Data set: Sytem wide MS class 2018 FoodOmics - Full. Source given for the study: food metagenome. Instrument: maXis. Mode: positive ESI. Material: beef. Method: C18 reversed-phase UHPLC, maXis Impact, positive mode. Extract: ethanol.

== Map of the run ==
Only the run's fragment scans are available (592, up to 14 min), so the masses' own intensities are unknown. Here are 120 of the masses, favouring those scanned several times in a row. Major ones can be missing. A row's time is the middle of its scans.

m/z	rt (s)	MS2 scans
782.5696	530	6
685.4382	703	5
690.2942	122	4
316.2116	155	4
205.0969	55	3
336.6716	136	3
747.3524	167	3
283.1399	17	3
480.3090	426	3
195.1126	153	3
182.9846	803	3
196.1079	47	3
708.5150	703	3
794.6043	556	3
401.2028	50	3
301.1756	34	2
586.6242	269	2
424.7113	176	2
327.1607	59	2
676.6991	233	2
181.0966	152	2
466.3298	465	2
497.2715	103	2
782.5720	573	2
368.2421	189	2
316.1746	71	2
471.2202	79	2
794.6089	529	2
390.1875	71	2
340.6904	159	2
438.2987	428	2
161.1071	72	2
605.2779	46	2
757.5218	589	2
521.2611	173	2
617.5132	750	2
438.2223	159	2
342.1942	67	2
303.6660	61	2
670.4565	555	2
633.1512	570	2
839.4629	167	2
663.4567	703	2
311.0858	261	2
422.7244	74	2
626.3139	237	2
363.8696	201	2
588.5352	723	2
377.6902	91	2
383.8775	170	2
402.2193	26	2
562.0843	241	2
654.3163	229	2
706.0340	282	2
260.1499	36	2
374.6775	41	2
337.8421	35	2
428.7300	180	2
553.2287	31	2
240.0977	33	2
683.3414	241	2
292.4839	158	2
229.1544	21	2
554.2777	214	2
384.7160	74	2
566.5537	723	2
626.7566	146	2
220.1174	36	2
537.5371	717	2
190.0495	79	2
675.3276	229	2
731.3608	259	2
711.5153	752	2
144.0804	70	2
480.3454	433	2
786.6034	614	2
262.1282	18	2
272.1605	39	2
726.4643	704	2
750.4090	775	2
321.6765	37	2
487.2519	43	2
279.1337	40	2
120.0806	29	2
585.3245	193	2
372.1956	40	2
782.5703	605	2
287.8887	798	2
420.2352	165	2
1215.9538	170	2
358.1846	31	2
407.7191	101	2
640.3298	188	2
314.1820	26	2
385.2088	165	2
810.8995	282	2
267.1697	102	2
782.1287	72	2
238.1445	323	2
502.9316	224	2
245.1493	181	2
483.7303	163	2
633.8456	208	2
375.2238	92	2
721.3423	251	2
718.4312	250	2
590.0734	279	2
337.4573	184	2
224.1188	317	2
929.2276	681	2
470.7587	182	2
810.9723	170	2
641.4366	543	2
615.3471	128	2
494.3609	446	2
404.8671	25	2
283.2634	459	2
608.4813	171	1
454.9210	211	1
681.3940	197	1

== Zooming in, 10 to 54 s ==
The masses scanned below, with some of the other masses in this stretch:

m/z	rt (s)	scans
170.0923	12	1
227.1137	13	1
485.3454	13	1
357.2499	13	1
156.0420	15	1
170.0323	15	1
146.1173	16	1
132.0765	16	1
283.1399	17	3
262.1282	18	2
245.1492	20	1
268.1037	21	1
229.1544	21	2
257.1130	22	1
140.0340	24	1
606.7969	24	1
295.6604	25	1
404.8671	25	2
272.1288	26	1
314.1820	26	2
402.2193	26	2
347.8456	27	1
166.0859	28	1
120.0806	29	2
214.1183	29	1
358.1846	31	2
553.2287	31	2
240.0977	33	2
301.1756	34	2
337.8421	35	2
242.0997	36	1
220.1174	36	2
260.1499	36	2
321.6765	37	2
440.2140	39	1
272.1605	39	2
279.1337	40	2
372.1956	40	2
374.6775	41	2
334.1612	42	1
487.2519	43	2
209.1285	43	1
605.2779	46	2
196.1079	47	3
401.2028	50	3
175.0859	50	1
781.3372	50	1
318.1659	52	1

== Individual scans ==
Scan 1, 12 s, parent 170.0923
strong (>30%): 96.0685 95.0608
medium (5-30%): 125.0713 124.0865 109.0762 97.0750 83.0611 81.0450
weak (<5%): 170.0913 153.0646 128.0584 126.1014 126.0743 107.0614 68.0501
[M+H]+ of C7H11N3O2, probably 3-methylhistidine, Cn1cncc1CC(N)C(=O)O.
Fragment ions:
170.0913 C7H12N3O2+ precursor
125.0713 C6H9N2O+
124.0865 C6H10N3+
109.0762 C6H9N2+
107.0614 C6H7N2+
97.0750 C5H9N2+ from *Cc1cncn1C
95.0608 C5H7N2+ from *Cc1cncn1C
83.0611 C4H7N2+ from *c1cncn1C
81.0450 C4H5N2+ from *c1cncn1C
Ranked candidates for C7H11N3O2 [M+H]+:
3-methylhistidine, Cn1cncc1CC(N)C(=O)O 75%
1-Methyl-L-histidine, Cn1cnc(CC(N)C(=O)O)c1 5%
not listed 20%

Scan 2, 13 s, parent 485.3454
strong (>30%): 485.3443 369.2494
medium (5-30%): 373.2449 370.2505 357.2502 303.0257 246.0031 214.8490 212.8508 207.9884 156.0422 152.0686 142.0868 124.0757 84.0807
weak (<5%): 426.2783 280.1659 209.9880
Small ions: 84.0807 C5H10N+. Possible markers: 84.0807 (lysine or pipecolate immonium). No formula scored well. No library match.

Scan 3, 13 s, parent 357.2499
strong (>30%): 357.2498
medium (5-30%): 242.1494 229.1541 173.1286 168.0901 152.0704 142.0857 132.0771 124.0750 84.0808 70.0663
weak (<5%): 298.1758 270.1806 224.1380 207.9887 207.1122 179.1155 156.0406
Neutral losses: C3H9N to 298.1758. Small ions: 84.0808 C5H10N+, 70.0663 C4H8N+. Possible markers: 84.0808 (lysine or pipecolate immonium), 70.0663 (proline immonium). Candidate ion formulas, none certain: C17H33N4O4+ 0.19. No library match.

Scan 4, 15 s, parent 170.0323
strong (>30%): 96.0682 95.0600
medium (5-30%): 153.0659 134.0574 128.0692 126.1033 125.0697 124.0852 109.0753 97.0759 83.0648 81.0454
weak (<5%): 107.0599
Ion formula probably C4H9KN3O2+. Another ion of the same compound would help confirm this. Some main peaks are unassigned, so the spectrum may be mixed.

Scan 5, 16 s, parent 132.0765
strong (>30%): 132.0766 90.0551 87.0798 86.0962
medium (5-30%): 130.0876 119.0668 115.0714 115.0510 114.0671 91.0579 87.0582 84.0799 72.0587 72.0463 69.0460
[M+H]+ of C4H9N3O2, probably Creatine, CN(CC(=O)O)C(=N)N. A better scan would help confirm this.
Fragment ions:
132.0766 C4H10N3O2+ precursor
115.0510 C4H7N2O2+
114.0671 C4H8N3O+
90.0551 C3H8NO2+
69.0460 C3H5N2+
Ranked candidates for C4H9N3O2 [M+H]+:
Creatine, CN(CC(=O)O)C(=N)N 78%
not listed 22%

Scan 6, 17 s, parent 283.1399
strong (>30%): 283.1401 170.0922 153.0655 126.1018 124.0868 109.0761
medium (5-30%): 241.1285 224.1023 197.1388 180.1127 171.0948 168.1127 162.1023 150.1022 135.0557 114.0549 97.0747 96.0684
Level 3: related to the [M+H]+ ion of Anserine, Cn1cncc1CC(NC(=O)CCN)C(=O)O, with +C2H2O (+42.0106 Da). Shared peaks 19, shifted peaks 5. That gives C12H18N4O4 ([M+H]+). Treat the relationship as a lead only.
Fragment ions:
283.1401 C12H19N4O4+ precursor
241.1285 C10H17N4O3+
224.1023 C10H14N3O3+
197.1388 C9H17N4O+
180.1127 C9H14N3O+
170.0922 C7H12N3O2+
168.1127 C8H14N3O+
153.0655 C7H9N2O2+
150.1022 C8H12N3+
135.0557 C7H7N2O+
126.1018 C6H12N3+
124.0868 C6H10N3+
114.0549 C5H8NO2+
109.0761 C6H9N2+
97.0747 C5H9N2+

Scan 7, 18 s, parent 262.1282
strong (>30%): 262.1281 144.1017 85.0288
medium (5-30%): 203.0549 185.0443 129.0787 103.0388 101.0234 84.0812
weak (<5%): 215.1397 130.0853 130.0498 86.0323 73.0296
Lipid: CAR 4:1;O2 (C11H19NO6, [M+H]+). Only the carbons, unsaturation and extra oxygens of the chain are known.
Fragment ions:
262.1281 C11H20NO6+ precursor
203.0549 C8H11O6+
185.0443 C8H9O5+
144.1017 C7H14NO2+
103.0388 C4H7O3+
101.0234 C4H5O3+
85.0288 C4H5O2+
84.0812 C5H10N+

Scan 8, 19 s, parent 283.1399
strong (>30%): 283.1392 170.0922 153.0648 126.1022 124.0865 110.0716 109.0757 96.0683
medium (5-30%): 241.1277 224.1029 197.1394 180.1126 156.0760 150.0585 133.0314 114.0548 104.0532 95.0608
Likely formula C12H18N4O4 ([M+H]+, ion C12H19N4O4+). Likely class: Peptidomimetics.
Fragment ions:
283.1392 C12H19N4O4+ precursor
241.1277 C10H17N4O3+
224.1029 C10H14N3O3+
197.1394 C9H17N4O+
180.1126 C9H14N3O+
170.0922 C7H12N3O2+
156.0760 C6H10N3O2+
153.0648 C7H9N2O2+
126.1022 C6H12N3+
124.0865 C6H10N3+
114.0548 C5H8NO2+
110.0716 C5H8N3+
109.0757 C6H9N2+
95.0608 C5H7N2+
Ranked candidates for C12H18N4O4 [M+H]+:
CC(=O)NCCC(=O)NC(Cc1cncn1C)C(=O)O (in silico) 23%
not listed 77%

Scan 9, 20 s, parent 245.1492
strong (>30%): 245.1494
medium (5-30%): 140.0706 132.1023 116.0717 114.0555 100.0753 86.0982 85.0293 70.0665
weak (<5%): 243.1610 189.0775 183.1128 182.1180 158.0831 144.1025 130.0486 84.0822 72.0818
Likely formula C11H21N2O4 ([M]+, ion C11H21N2O4+). Likely class: Carboxylic acids and derivatives.
Fragment ions:
245.1494 C11H21N2O4+ precursor
183.1128 C9H15N2O2+
182.1180 C10H16NO2+
144.1025 C7H14NO2+
140.0706 C7H10NO2+
132.1023 C6H14NO2+
130.0486 C5H8NO3+
116.0717 C5H10NO2+
114.0555 C5H8NO2+
100.0753 C5H10NO+
85.0293 C4H5O2+
84.0822 C5H10N+
72.0818 C4H10N+
70.0665 C4H8N+
Ranked candidates for C11H21N2O4 [M]+:
C[N+](C)(C)C(CO)C(=O)N1CCCC1C(=O)O (in silico) 18%
not listed 82%

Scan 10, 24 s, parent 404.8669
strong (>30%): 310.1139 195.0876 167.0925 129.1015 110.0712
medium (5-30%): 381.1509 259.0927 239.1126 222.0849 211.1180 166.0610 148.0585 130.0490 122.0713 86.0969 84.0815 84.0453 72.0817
Small ions: 86.0969 C5H12N+, 84.0815 C5H10N+, 84.0453 C4H6NO+, 72.0817 C4H10N+. Possible markers: 86.0969 (leucine or isoleucine immonium), 84.0815 (lysine or pipecolate immonium). No formula scored well. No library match.

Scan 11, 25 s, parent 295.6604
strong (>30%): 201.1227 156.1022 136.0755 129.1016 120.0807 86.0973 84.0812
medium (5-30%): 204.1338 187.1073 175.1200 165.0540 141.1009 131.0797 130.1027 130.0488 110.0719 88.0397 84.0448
Small ions: 88.0397 C3H6NO2+, 86.0973 C5H12N+, 84.0812 C5H10N+, 84.0448 C4H6NO+. Possible markers: 86.0973 (leucine or isoleucine immonium), 84.0812 (lysine or pipecolate immonium). No formula scored well. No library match.

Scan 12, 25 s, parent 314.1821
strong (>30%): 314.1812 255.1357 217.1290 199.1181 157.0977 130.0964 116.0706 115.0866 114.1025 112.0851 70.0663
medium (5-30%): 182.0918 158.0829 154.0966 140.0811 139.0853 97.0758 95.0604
Likely formula C13H23N5O4 ([M+H]+, ion C13H24N5O4+).
Fragment ions:
314.1812 C13H24N5O4+ precursor
255.1357 C12H19N2O4+
217.1290 C8H17N4O3+
199.1181 C8H15N4O2+
182.0918 C8H12N3O2+
157.0977 C7H13N2O2+
154.0966 C7H12N3O+
140.0811 C6H10N3O+
130.0964 C5H12N3O+
116.0706 C5H10NO2+
115.0866 C5H11N2O+
114.1025 C5H12N3+
97.0758 C5H9N2+
95.0604 C5H7N2+
70.0663 C4H8N+
Ranked candidates for C13H23N5O4 [M+H]+:
CC(=O)NC(CCCNC(=N)N)C(=O)N1CCCC1C(=O)O (in silico) 21%
not listed 79%

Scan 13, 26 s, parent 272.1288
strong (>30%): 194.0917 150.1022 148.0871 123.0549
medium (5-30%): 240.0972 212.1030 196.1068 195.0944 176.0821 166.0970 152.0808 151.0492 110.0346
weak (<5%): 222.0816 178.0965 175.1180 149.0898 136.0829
Ion formula probably C16H18NO3+. Some main peaks are unassigned, so the spectrum may be mixed.

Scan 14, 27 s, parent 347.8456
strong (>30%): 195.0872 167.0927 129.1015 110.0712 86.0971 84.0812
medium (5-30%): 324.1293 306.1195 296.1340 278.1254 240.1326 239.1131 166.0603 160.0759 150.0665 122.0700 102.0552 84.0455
Small ions: 102.0552 C4H8NO2+, 86.0971 C5H12N+, 84.0812 C5H10N+, 84.0455 C4H6NO+. Possible markers: 86.0971 (leucine or isoleucine immonium), 84.0812 (lysine or pipecolate immonium). No formula scored well. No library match.

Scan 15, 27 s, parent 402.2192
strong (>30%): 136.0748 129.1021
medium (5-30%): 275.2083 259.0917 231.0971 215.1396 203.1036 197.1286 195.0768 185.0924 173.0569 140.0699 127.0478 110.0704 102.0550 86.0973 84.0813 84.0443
Small ions: 102.0550 C4H8NO2+, 86.0973 C5H12N+, 84.0813 C5H10N+. Possible markers: 84.0813 (lysine or pipecolate immonium). No formula scored well. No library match.

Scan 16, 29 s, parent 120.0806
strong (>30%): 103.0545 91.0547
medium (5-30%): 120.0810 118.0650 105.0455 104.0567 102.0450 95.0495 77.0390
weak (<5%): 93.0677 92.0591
The ion is C8H10N+.
Fragment ions:
103.0545 C8H7+
91.0547 C7H7+
77.0390 C6H5+

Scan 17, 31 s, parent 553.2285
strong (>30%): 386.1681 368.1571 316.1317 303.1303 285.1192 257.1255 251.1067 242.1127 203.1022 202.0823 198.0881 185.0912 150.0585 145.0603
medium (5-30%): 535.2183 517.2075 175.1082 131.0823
Neutral losses: H2O to 535.2183, 2 H2O to 517.2075. Candidate ion formulas, none certain: C21H38N4O11P+ 0.30; C28H33N4O8+ 0.08. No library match.

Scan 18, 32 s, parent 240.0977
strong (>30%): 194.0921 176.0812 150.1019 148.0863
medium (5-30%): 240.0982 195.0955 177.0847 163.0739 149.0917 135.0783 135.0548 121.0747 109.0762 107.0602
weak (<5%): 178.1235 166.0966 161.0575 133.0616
Likely formula C10H13N3O4 ([M+H]+, ion C10H14N3O4+).
Fragment ions:
240.0982 C10H14N3O4+ precursor
194.0921 C9H12N3O2+
176.0812 C9H10N3O+
150.1019 C8H12N3+
148.0863 C8H10N3+
135.0548 C7H7N2O+
133.0616 C4H9N2O3+
121.0747 C7H9N2+
109.0762 C6H9N2+
107.0602 C6H7N2+

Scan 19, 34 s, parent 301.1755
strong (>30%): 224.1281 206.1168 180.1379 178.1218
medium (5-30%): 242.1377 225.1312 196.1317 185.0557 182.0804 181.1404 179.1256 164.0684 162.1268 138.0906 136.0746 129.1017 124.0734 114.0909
Ion formula probably C14H25N2O5+. Another ion of the same compound would help confirm this.
Fragment ions:
242.1377 C12H20NO4+
224.1281 C12H18NO3+
206.1168 C12H16NO2+
196.1317 C11H18NO2+
185.0557 C7H9N2O4+
182.0804 C9H12NO3+
180.1379 C11H18NO+
178.1218 C11H16NO+
162.1268 C11H16N+
138.0906 C8H12NO+
136.0746 C8H10NO+
114.0909 C6H12NO+

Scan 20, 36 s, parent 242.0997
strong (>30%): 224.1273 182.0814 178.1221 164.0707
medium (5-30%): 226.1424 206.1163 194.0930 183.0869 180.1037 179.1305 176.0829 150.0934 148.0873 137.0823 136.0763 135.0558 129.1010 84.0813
The ion is C9H17NNaO5+. Another ion of the same compound would help confirm this. Some main peaks are unassigned, so the spectrum may be mixed.

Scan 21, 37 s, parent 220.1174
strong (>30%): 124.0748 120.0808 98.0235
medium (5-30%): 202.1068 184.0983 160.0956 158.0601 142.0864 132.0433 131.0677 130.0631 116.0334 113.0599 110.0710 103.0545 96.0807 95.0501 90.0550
[M+H]+ of C9H17NO5, probably pantothenic acid, CC(C)(CO)C(O)C(=O)NCCC(=O)O.
Fragment ions:
202.1068 C9H16NO4+
184.0983 C9H14NO3+
160.0956 C7H14NO3+ from *CNC(=O)C(O)C(C)(C)CO
142.0864 C7H12NO2+
132.0433 C8H6NO+
124.0748 C7H10NO+
116.0334 C4H6NO3+ from *C(=O)NCCC(=O)O
113.0599 C6H9O2+
103.0545 C8H7+
98.0235 C4H4NO2+
96.0807 C6H10N+
95.0501 C6H7O+
90.0550 C3H8NO2+
Ranked candidates for C9H17NO5 [M+H]+:
pantothenic acid, CC(C)(CO)C(O)C(=O)NCCC(=O)O 86%
not listed 14%

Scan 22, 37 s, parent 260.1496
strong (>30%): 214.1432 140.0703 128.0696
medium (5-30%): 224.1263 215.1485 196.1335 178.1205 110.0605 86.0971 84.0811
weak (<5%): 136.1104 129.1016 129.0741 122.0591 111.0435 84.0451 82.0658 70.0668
Likely formula C12H21NO5 ([M+H]+, ion C12H22NO5+). Likely class: Carboxylic acids and derivatives.
Fragment ions:
224.1263 C12H18NO3+
214.1432 C11H20NO3+
196.1335 C11H18NO2+
140.0703 C7H10NO2+
128.0696 C6H10NO2+
111.0435 C6H7O2+
110.0605 C6H8NO+
86.0971 C5H12N+
84.0811 C5H10N+
Ranked candidates for C12H21NO5 [M+H]+:
CC(=O)C(CCC(=O)O)NC(CC(C)C)C(=O)O (in silico) 10%
not listed 90%

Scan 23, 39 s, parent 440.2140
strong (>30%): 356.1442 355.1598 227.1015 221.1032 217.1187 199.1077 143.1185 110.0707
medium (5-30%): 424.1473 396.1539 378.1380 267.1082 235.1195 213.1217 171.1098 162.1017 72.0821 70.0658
Small ions: 72.0821 C4H10N+, 70.0658 C4H8N+. Possible markers: 70.0658 (proline immonium). No formula scored well. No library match.

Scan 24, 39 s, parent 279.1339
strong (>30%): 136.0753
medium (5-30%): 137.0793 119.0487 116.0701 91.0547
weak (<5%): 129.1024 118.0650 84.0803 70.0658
C14H18N2O4, [M+H]+: tyrosyl-proline or an isomer (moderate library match). NC(Cc1ccc(O)cc1)C(=O)N1CCCC1C(=O)O.
Fragment ions:
136.0753 C8H10NO+
119.0487 C8H7O+
118.0650 C8H8N+
116.0701 C5H10NO2+
91.0547 C7H7+
70.0658 C4H8N+

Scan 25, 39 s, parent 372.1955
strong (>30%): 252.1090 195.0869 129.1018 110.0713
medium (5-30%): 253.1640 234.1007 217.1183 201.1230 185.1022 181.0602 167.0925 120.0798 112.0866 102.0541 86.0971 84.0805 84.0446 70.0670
Small ions: 102.0541 C4H8NO2+, 86.0971 C5H12N+, 84.0805 C5H10N+, 84.0446 C4H6NO+. Possible markers: 84.0805 (lysine or pipecolate immonium), 84.0446 (glutamate or glutamine fragment). No formula scored well. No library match.

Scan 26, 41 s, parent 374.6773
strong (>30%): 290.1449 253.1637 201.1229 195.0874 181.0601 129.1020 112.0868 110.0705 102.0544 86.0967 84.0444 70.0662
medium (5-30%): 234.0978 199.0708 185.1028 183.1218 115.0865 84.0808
Small ions: 115.0865 C5H11N2O+, 102.0544 C4H8NO2+, 86.0967 C5H12N+, 84.0808 C5H10N+, 84.0444 C4H6NO+, 70.0662 C4H8N+. Possible markers: 86.0967 (leucine or isoleucine immonium), 84.0808 (lysine or pipecolate immonium), 84.0444 (glutamate or glutamine fragment). No formula scored well. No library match.

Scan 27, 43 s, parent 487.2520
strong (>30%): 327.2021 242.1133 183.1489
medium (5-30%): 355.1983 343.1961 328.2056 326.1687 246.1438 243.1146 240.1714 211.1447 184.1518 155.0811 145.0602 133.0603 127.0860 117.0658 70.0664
Ion formula probably C20H35N6O8+. The call may need more than this one scan.
Fragment ions:
355.1983 C16H27N4O5+
246.1438 C10H20N3O4+
242.1133 C10H16N3O4+
240.1714 C12H22N3O2+
211.1447 C11H19N2O2+
183.1489 C10H19N2O+
155.0811 C7H11N2O2+
145.0602 C5H9N2O3+
133.0603 C4H9N2O3+
127.0860 C6H11N2O+
117.0658 C4H9N2O2+
70.0664 C4H8N+
Ranked candidates for C20H34N6O8 [M+H]+:
CC(NC(=O)C(N)CC(=O)O)C(=O)NCC(=O)N1CCCC1C(=O)NC(CCCCN)C(=O)O (in silico) 12%
not listed 88%

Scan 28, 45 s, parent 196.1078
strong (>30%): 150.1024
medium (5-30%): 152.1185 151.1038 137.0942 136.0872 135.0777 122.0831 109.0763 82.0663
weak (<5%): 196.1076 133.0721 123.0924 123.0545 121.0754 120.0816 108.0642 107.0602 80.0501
Likely formula C9H13N3O2 ([M+H]+, ion C9H14N3O2+).
Fragment ions:
196.1076 C9H14N3O2+ precursor
152.1185 C8H14N3+
150.1024 C8H12N3+
136.0872 C7H10N3+
109.0763 C6H9N2+
82.0663 C5H8N+

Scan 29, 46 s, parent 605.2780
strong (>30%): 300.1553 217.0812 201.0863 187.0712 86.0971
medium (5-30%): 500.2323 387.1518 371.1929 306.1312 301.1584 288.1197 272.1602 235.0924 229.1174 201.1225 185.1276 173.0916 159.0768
Likely formula C24H40N6O12 ([M+H]+, ion C24H41N6O12+).
Fragment ions:
300.1553 C13H22N3O5+
288.1197 C11H18N3O6+
272.1602 C12H22N3O4+
229.1174 C10H17N2O4+
201.1225 C9H17N2O3+
201.0863 C8H13N2O4+
185.1276 C9H17N2O2+
173.0916 C7H13N2O3+
159.0768 C6H11N2O3+
86.0971 C5H12N+

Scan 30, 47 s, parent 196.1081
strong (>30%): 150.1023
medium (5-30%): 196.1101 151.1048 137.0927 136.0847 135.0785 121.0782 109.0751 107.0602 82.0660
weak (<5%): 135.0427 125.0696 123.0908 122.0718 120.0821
Likely formula C9H13N3O2 ([M+H]+, ion C9H14N3O2+). Likely class: Carboxylic acids and derivatives.
Fragment ions:
196.1101 C9H14N3O2+ precursor
150.1023 C8H12N3+
123.0908 C7H11N2+
109.0751 C6H9N2+
107.0602 C6H7N2+
82.0660 C5H8N+

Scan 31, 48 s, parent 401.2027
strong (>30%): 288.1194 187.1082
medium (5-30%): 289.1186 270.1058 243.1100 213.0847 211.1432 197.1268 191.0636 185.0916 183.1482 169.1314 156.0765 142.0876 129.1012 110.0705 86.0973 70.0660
Likely formula C17H28N4O7 ([M+H]+, ion C17H29N4O7+).
Fragment ions:
289.1186 C15H17N2O4+
288.1194 C11H18N3O6+
243.1100 C9H15N4O4+
211.1432 C11H19N2O2+
197.1268 C10H17N2O2+
187.1082 C8H15N2O3+
185.0916 C8H13N2O3+
183.1482 C10H19N2O+
156.0765 C6H10N3O2+
142.0876 C7H12NO2+
110.0705 C5H8N3+
86.0973 C5H12N+
70.0660 C4H8N+

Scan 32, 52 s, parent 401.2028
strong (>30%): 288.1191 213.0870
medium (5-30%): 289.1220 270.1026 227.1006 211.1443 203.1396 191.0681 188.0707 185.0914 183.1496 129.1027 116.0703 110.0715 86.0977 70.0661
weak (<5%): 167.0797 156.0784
Likely formula C17H28N4O7 ([M+H]+, ion C17H29N4O7+).
Fragment ions:
288.1191 C11H18N3O6+
213.0870 C9H13N2O4+
211.1443 C11H19N2O2+
203.1396 C9H19N2O3+
188.0707 C11H10NO2+
185.0914 C8H13N2O3+
183.1496 C10H19N2O+
116.0703 C5H10NO2+
110.0715 C5H8N3+
86.0977 C5H12N+
70.0661 C4H8N+

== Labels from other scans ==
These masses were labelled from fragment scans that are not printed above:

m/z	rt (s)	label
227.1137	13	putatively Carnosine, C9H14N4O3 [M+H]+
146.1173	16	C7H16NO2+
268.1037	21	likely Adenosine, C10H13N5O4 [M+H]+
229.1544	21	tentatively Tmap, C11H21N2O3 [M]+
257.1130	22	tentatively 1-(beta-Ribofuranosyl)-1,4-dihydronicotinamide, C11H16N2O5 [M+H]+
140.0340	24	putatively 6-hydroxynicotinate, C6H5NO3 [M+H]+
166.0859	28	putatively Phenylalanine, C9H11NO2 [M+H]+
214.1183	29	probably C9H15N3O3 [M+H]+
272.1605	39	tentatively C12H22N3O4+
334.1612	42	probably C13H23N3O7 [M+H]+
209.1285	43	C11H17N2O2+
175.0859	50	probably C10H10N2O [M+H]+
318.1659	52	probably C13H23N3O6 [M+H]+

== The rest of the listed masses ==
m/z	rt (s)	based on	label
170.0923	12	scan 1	likely 3-methylhistidine, C7H11N3O2 [M+H]+
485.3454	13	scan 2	unknown
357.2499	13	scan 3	unknown
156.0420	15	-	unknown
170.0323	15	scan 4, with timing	probably [M+K]+ of the molecule that gives 132.0765 (likely Creatine)
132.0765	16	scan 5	likely Creatine, C4H9N3O2 [M+H]+
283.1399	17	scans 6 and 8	probably C12H18N4O4 [M+H]+
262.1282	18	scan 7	CAR 4:1;O2, C11H19NO6 [M+H]+
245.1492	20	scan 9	probably C11H21N2O4 [M]+
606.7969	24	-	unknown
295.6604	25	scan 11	unknown
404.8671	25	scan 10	unknown
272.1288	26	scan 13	tentatively C16H18NO3+ (the spectrum may be mixed)
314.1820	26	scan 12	probably C13H23N5O4 [M+H]+
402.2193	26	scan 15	unknown
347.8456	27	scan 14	unknown
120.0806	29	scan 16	C8H10N+
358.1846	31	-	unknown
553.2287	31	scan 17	unknown
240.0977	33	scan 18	probably C10H13N3O4 [M+H]+
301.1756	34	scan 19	tentatively C14H25N2O5+
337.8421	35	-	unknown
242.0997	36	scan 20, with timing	probably [M+Na]+ of the molecule that gives 220.1174 (likely pantothenic acid)
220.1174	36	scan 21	likely pantothenic acid, C9H17NO5 [M+H]+
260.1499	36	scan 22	probably C12H21NO5 [M+H]+
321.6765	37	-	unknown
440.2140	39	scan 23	unknown
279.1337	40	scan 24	tentatively tyrosyl-proline or an isomer, C14H18N2O4 [M+H]+
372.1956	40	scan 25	unknown
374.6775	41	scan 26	unknown
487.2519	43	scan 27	tentatively C20H35N6O8+
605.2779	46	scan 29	probably C24H40N6O12 [M+H]+
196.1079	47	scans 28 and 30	probably C9H13N3O2 [M+H]+
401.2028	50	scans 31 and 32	probably C17H28N4O7 [M+H]+
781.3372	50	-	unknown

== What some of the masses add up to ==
- At 16 s, 2 masses probably come from one molecule, likely Creatine (C4H9N3O2): 132.0765 [M+H]+ and 170.0323 [M+K]+.
- At 36 s, 2 masses probably come from one molecule, likely pantothenic acid (C9H17NO5): 220.1174 [M+H]+ and 242.0997 [M+Na]+.